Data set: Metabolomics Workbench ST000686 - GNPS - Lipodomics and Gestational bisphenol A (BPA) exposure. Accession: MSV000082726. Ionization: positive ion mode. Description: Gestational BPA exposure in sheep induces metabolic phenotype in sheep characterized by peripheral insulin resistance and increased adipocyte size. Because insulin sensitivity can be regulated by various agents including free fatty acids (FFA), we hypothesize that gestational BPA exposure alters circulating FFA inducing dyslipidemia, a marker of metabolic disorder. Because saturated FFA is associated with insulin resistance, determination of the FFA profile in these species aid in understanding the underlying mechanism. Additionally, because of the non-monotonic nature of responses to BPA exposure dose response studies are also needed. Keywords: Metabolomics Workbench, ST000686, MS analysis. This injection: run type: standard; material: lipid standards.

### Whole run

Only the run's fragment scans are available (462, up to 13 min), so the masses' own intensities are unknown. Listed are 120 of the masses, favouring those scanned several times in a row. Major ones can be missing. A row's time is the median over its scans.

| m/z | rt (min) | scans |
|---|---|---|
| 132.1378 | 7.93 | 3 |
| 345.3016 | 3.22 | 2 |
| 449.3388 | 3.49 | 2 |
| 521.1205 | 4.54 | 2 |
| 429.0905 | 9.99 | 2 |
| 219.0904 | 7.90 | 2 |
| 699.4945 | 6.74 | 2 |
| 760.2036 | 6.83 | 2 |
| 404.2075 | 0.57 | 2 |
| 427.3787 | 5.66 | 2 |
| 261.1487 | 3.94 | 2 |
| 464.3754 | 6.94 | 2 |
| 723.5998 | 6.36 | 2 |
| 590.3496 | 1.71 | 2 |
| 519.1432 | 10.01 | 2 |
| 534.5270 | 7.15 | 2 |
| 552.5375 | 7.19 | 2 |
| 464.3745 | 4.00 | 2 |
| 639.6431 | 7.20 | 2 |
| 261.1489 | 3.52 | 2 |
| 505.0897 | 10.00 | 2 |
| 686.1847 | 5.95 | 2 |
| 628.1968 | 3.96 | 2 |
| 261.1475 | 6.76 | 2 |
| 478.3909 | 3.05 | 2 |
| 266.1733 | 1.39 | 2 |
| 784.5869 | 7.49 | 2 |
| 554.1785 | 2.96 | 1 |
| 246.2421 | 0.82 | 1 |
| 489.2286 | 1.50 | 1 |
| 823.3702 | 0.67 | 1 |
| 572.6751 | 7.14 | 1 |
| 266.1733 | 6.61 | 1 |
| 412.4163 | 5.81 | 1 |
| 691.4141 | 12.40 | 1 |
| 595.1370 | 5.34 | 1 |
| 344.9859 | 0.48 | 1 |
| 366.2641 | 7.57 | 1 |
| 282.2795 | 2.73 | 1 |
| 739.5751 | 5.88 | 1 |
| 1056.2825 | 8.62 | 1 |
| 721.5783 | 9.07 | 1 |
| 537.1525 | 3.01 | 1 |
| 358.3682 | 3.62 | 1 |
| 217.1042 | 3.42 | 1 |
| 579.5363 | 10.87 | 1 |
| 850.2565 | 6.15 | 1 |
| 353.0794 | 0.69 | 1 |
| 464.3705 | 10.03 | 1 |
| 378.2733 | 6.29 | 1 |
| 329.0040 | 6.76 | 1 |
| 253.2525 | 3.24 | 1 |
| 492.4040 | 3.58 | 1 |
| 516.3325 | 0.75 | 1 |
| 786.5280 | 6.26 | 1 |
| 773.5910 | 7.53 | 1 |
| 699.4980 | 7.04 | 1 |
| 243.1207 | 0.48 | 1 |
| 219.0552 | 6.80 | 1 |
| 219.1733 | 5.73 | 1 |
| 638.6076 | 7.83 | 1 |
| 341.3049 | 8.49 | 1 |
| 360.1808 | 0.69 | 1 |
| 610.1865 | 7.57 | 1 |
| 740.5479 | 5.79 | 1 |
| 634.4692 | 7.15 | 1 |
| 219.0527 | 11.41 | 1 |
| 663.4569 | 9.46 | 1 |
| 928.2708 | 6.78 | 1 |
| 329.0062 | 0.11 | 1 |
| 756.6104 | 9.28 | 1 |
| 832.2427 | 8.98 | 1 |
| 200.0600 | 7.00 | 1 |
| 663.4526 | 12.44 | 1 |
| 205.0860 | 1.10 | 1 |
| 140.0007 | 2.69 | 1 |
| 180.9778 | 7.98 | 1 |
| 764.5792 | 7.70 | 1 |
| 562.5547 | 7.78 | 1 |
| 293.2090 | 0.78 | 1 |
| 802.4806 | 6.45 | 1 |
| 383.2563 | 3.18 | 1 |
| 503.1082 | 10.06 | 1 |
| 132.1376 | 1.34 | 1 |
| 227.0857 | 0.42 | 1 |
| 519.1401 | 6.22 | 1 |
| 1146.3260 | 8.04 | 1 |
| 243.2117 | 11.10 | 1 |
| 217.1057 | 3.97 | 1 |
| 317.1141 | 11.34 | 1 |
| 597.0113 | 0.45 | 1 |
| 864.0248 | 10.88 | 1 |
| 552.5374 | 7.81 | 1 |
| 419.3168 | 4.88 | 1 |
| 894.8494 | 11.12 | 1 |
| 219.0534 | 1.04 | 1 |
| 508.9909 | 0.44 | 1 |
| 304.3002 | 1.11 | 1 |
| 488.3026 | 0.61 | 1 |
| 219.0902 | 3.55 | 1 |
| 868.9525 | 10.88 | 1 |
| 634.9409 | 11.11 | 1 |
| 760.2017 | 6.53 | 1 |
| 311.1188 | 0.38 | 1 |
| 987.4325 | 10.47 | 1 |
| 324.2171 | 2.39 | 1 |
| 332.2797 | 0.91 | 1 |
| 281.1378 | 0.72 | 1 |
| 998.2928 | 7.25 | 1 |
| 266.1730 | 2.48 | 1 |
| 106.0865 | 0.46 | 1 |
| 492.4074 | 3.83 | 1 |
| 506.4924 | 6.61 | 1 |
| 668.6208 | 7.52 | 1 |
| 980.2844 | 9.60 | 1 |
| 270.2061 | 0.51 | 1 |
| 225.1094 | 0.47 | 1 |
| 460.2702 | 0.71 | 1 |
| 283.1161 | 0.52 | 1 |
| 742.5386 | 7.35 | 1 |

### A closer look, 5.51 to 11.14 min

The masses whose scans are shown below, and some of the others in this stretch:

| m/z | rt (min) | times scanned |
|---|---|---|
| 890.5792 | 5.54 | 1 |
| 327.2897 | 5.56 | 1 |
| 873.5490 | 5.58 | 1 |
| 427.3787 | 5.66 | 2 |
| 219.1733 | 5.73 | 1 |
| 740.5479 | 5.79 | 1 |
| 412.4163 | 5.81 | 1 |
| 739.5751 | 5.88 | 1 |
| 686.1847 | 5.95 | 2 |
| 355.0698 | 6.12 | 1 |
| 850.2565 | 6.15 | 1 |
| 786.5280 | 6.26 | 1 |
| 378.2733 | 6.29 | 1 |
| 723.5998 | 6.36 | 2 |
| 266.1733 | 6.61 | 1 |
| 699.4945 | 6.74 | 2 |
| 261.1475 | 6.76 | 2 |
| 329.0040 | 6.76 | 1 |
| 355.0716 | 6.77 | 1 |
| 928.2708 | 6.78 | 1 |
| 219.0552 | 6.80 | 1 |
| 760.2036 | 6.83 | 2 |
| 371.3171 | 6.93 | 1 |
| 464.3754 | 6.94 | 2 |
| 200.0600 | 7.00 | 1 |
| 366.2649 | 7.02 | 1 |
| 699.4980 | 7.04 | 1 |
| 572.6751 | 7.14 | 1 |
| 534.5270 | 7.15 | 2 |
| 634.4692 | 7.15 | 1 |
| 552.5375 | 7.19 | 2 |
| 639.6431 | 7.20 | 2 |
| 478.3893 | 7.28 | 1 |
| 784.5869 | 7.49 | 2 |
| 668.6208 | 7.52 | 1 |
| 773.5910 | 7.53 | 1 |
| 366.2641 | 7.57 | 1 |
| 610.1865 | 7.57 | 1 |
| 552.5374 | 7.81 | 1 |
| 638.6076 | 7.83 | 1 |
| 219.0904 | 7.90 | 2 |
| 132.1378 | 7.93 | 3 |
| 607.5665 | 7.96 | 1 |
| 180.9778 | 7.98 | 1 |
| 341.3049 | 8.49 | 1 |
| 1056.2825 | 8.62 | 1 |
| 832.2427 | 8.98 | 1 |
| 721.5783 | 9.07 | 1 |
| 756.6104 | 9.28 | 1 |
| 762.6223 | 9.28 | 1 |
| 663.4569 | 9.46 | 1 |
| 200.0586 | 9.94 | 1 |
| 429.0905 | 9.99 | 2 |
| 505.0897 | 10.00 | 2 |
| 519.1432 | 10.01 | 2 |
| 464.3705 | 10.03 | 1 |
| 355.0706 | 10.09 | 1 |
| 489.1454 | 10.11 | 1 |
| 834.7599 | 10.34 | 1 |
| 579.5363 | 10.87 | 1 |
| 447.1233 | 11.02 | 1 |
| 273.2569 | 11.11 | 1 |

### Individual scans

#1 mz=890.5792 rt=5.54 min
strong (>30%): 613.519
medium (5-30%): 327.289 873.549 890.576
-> Ion formula C46H85NO13P+; adduct and structure open. Class: Glycerophospholipids.
Peaks: 327.289 C20H39O3+ | 873.549 C46H82O13P+ (NH3 lost) | 890.576 precursor

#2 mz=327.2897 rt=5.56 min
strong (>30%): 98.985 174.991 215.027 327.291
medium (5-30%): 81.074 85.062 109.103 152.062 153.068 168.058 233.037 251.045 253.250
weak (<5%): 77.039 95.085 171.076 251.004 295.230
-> By mass alone: 95.085 C7H11+, 77.039 C6H5+.

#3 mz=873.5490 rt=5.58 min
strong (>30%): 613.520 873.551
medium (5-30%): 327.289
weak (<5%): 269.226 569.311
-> Lipid PI 37:4 (C46H81O13P, [M+H]+); chains and positions are not fixed.
Peaks: 327.289 C20H39O3+ | 613.520 C40H69O4+ | 873.551 precursor

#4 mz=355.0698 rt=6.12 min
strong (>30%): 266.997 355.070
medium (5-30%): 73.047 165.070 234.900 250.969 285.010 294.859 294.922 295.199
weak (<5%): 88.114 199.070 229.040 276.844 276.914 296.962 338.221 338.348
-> Likely siloxane background ion.

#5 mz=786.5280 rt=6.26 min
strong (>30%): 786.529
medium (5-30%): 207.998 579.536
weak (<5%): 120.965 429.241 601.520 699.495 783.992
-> Likely formula C40H78NO10P ([M+Na]+, ion C40H78NNaO10P+). Class: Glycerophospholipids.
Peaks: 207.998 C3H8NNaO6P+ | 579.536 C37H71O4+ | 601.520 C39H69O4+ | 786.529 precursor

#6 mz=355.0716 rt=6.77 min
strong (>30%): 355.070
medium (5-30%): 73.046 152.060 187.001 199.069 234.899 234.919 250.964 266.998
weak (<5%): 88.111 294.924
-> Likely siloxane background ion.

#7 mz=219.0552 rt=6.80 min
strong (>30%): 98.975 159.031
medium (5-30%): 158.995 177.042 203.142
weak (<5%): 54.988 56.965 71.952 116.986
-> Likely metal adduct ion.

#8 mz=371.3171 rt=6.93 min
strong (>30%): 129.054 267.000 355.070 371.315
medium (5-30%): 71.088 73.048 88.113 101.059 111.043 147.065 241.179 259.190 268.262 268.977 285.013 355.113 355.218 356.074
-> Likely formula C22H42O4 ([M+H]+, ion C22H43O4+). Class: Fatty Acyls.
Peaks: 101.059 C5H9O2+ | 111.043 C6H7O2+ | 129.054 C6H9O3+ | 147.065 C6H11O4+ | 241.179 C14H25O3+ (C8H18O lost) | 259.190 C14H27O4+ (C8H16 lost) | 371.315 precursor

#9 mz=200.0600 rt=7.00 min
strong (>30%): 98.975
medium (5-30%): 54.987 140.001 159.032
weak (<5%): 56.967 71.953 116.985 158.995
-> Reads as calcium adduct ion (CaC7H14NO3+).

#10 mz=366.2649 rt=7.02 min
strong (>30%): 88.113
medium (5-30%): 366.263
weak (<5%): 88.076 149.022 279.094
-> Ion formula probably C21H36NO4+.
Peaks: 88.113 C5H14N+ | 149.022 C8H5O3+ | 366.263 precursor

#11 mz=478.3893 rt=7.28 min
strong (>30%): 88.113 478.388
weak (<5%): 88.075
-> Ion formula probably C29H52NO4+. Class: Steroids and steroid derivatives.
Peaks: 88.113 C5H14N+ | 478.388 precursor

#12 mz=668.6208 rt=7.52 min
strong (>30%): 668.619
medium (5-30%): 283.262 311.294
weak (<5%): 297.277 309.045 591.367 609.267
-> Ion formula C41H82NO5+; adduct and structure open.
Peaks: 283.262 C18H35O2+ | 297.277 C19H37O2+ | 311.294 C20H39O2+ | 668.619 precursor

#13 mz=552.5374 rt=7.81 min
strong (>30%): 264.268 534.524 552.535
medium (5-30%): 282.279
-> Likely formula C35H69NO3 ([M+H]+, ion C35H70NO3+). Class: Sphingolipids.
Peaks: 264.268 C18H34N+ | 282.279 C18H36NO+ | 534.524 C35H68NO2+ (H2O lost) | 552.535 precursor

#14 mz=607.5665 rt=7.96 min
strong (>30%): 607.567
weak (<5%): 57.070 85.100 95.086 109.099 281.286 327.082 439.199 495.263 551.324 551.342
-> By mass alone: 95.086 C7H11+, 85.100 C6H13+, 57.070 C4H9+.

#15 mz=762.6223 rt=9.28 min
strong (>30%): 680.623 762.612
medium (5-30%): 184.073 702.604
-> Ion formula probably C44H85NNaO7+. Another ion of the same compound would help confirm this.
Peaks: 702.604 C44H80NO5+ | 762.612 precursor

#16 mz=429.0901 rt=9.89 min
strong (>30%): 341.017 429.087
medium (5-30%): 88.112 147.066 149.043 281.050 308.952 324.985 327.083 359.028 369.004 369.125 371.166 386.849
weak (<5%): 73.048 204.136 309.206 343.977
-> Likely siloxane background ion.

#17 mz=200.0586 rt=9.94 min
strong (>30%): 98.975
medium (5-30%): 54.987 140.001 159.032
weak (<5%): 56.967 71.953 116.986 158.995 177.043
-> Reads as calcium adduct ion (CaC7H14NO3+).

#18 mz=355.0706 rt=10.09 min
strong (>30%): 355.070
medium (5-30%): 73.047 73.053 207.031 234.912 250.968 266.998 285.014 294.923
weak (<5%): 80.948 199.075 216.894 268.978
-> Likely siloxane background ion.

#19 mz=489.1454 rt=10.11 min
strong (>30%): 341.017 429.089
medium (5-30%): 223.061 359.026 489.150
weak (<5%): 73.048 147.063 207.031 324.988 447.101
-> Likely siloxane background ion.

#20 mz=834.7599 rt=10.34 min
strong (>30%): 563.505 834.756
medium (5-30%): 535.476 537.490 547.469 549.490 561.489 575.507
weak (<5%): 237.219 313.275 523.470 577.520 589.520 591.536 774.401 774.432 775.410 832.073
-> Ion formula C52H100NO6+; adduct and structure open. Class: Glycerolipids.
Peaks: 237.219 C16H29O+ | 523.470 C33H63O4+ | 547.469 C35H63O4+ | 561.489 C36H65O4+ | 563.505 C36H67O4+ | 577.520 C37H69O4+ | 589.520 C38H69O4+ | 591.536 C38H71O4+ | 834.756 precursor

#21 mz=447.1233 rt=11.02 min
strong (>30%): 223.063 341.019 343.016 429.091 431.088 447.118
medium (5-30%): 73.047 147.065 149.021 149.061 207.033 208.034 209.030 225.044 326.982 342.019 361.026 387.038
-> Likely metal adduct ion.

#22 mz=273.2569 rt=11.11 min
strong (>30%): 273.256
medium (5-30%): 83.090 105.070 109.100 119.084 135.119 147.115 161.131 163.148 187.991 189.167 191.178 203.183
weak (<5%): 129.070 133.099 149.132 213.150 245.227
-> Ion formula probably C20H33+.
Structure candidates for C20H32 [M+H]+, most likely first: Sandaracopimaradiene, C=CC1(C)C=C2CCC3C(C)(C)CCCC3(C)C2CC1: 0.07 | dihydroserrulatene, CC(C)=CCCC(C)C1CCC(C)C2CC=C(C)C=C21: 0.04 | C=C(C)C1C=C2CCC3C(C)(C)CCCC3(C)C2CC1: 0.04 | not listed: 0.85
Peaks: 105.070 C8H9+ (C12H24 lost) | 109.100 C8H13+ (C12H20 lost) | 119.084 C9H11+ (C11H22 lost) | 133.099 C10H13+ (C10H20 lost) | 147.115 C11H15+ (C9H18 lost) | 149.132 C11H17+ (C9H16 lost) | 161.131 C12H17+ (C8H16 lost) | 163.148 C12H19+ (C8H14 lost) | 191.178 C14H23+ (C6H10 lost) | 245.227 C18H29+ (C2H4 lost) | 273.256 precursor

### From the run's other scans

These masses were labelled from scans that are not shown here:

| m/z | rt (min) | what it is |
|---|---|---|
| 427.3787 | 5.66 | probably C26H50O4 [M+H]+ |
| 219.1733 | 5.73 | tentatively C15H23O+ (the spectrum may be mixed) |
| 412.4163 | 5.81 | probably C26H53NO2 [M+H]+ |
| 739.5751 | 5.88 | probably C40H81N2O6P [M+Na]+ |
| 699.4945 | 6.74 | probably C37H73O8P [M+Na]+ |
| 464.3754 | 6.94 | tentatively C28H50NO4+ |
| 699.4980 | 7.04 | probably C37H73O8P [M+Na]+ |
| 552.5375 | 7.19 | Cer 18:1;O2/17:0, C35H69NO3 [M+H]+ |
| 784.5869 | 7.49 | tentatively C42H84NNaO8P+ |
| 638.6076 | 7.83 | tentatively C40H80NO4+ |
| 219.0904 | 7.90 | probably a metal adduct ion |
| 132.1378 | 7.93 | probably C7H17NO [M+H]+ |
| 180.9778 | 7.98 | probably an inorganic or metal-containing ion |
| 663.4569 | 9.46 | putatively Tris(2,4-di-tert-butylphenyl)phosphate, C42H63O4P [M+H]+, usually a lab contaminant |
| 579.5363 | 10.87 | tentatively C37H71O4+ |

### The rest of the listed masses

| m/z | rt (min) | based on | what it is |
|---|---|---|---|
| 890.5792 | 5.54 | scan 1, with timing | probably [M+NH4]+ of the molecule that gives 873.5490 (PI 37:4) |
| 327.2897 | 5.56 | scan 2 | unassigned |
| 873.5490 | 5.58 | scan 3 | PI 37:4, C46H81O13P [M+H]+ |
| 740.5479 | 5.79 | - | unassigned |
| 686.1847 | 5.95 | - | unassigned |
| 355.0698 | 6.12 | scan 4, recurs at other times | probably a siloxane background ion (perhaps background, or a peak's tail) |
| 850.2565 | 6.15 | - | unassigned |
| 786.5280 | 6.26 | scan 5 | probably C40H78NO10P [M+Na]+ |
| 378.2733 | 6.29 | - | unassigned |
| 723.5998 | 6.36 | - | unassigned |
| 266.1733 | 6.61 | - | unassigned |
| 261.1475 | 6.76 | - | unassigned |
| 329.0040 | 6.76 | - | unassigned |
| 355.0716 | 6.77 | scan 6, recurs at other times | probably a siloxane background ion (perhaps background, or a peak's tail) |
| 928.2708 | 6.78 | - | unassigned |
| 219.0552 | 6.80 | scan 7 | probably a metal adduct ion |
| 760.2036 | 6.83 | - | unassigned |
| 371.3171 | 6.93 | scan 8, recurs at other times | probably C22H42O4 [M+H]+ (perhaps background, or a peak's tail) |
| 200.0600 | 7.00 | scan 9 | probably a calcium adduct ion |
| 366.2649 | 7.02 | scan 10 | tentatively C21H36NO4+ |
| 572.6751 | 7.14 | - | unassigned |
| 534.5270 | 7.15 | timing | probably [M+H-H2O]+ of the molecule that gives 552.5375 (Cer 18:1;O2/17:0) |
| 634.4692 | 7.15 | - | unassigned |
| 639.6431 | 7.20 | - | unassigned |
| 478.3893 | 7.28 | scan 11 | tentatively C29H52NO4+ |
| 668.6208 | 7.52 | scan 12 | C41H82NO5+ |
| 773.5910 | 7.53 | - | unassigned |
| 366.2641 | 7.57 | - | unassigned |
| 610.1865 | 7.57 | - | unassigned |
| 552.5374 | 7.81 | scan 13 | probably C35H69NO3 [M+H]+ |
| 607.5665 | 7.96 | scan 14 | unassigned |
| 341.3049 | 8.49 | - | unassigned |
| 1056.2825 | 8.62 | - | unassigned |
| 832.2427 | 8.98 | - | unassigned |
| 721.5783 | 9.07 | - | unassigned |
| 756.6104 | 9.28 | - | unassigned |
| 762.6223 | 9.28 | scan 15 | tentatively C44H85NNaO7+ |
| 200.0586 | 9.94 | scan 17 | probably a calcium adduct ion |
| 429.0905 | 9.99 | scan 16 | probably a siloxane background ion |
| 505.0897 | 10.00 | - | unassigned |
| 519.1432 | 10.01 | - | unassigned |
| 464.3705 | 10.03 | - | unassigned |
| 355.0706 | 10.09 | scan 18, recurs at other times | probably a siloxane background ion (perhaps background, or a peak's tail) |
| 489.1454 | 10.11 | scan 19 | probably a siloxane background ion |
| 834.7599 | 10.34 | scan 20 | C52H100NO6+ |
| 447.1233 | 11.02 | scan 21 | probably a metal adduct ion |
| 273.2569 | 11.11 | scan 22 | tentatively C20H33+ |

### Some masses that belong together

- At 5.58 min, 2 masses probably come from one molecule, PI 37:4 (C46H81O13P): 873.5490 [M+H]+ and 890.5792 [M+NH4]+.
- At 7.19 min, 2 masses probably come from one molecule, Cer 18:1;O2/17:0 (C35H69NO3): 552.5375 [M+H]+ and 534.5270 [M+H-H2O]+.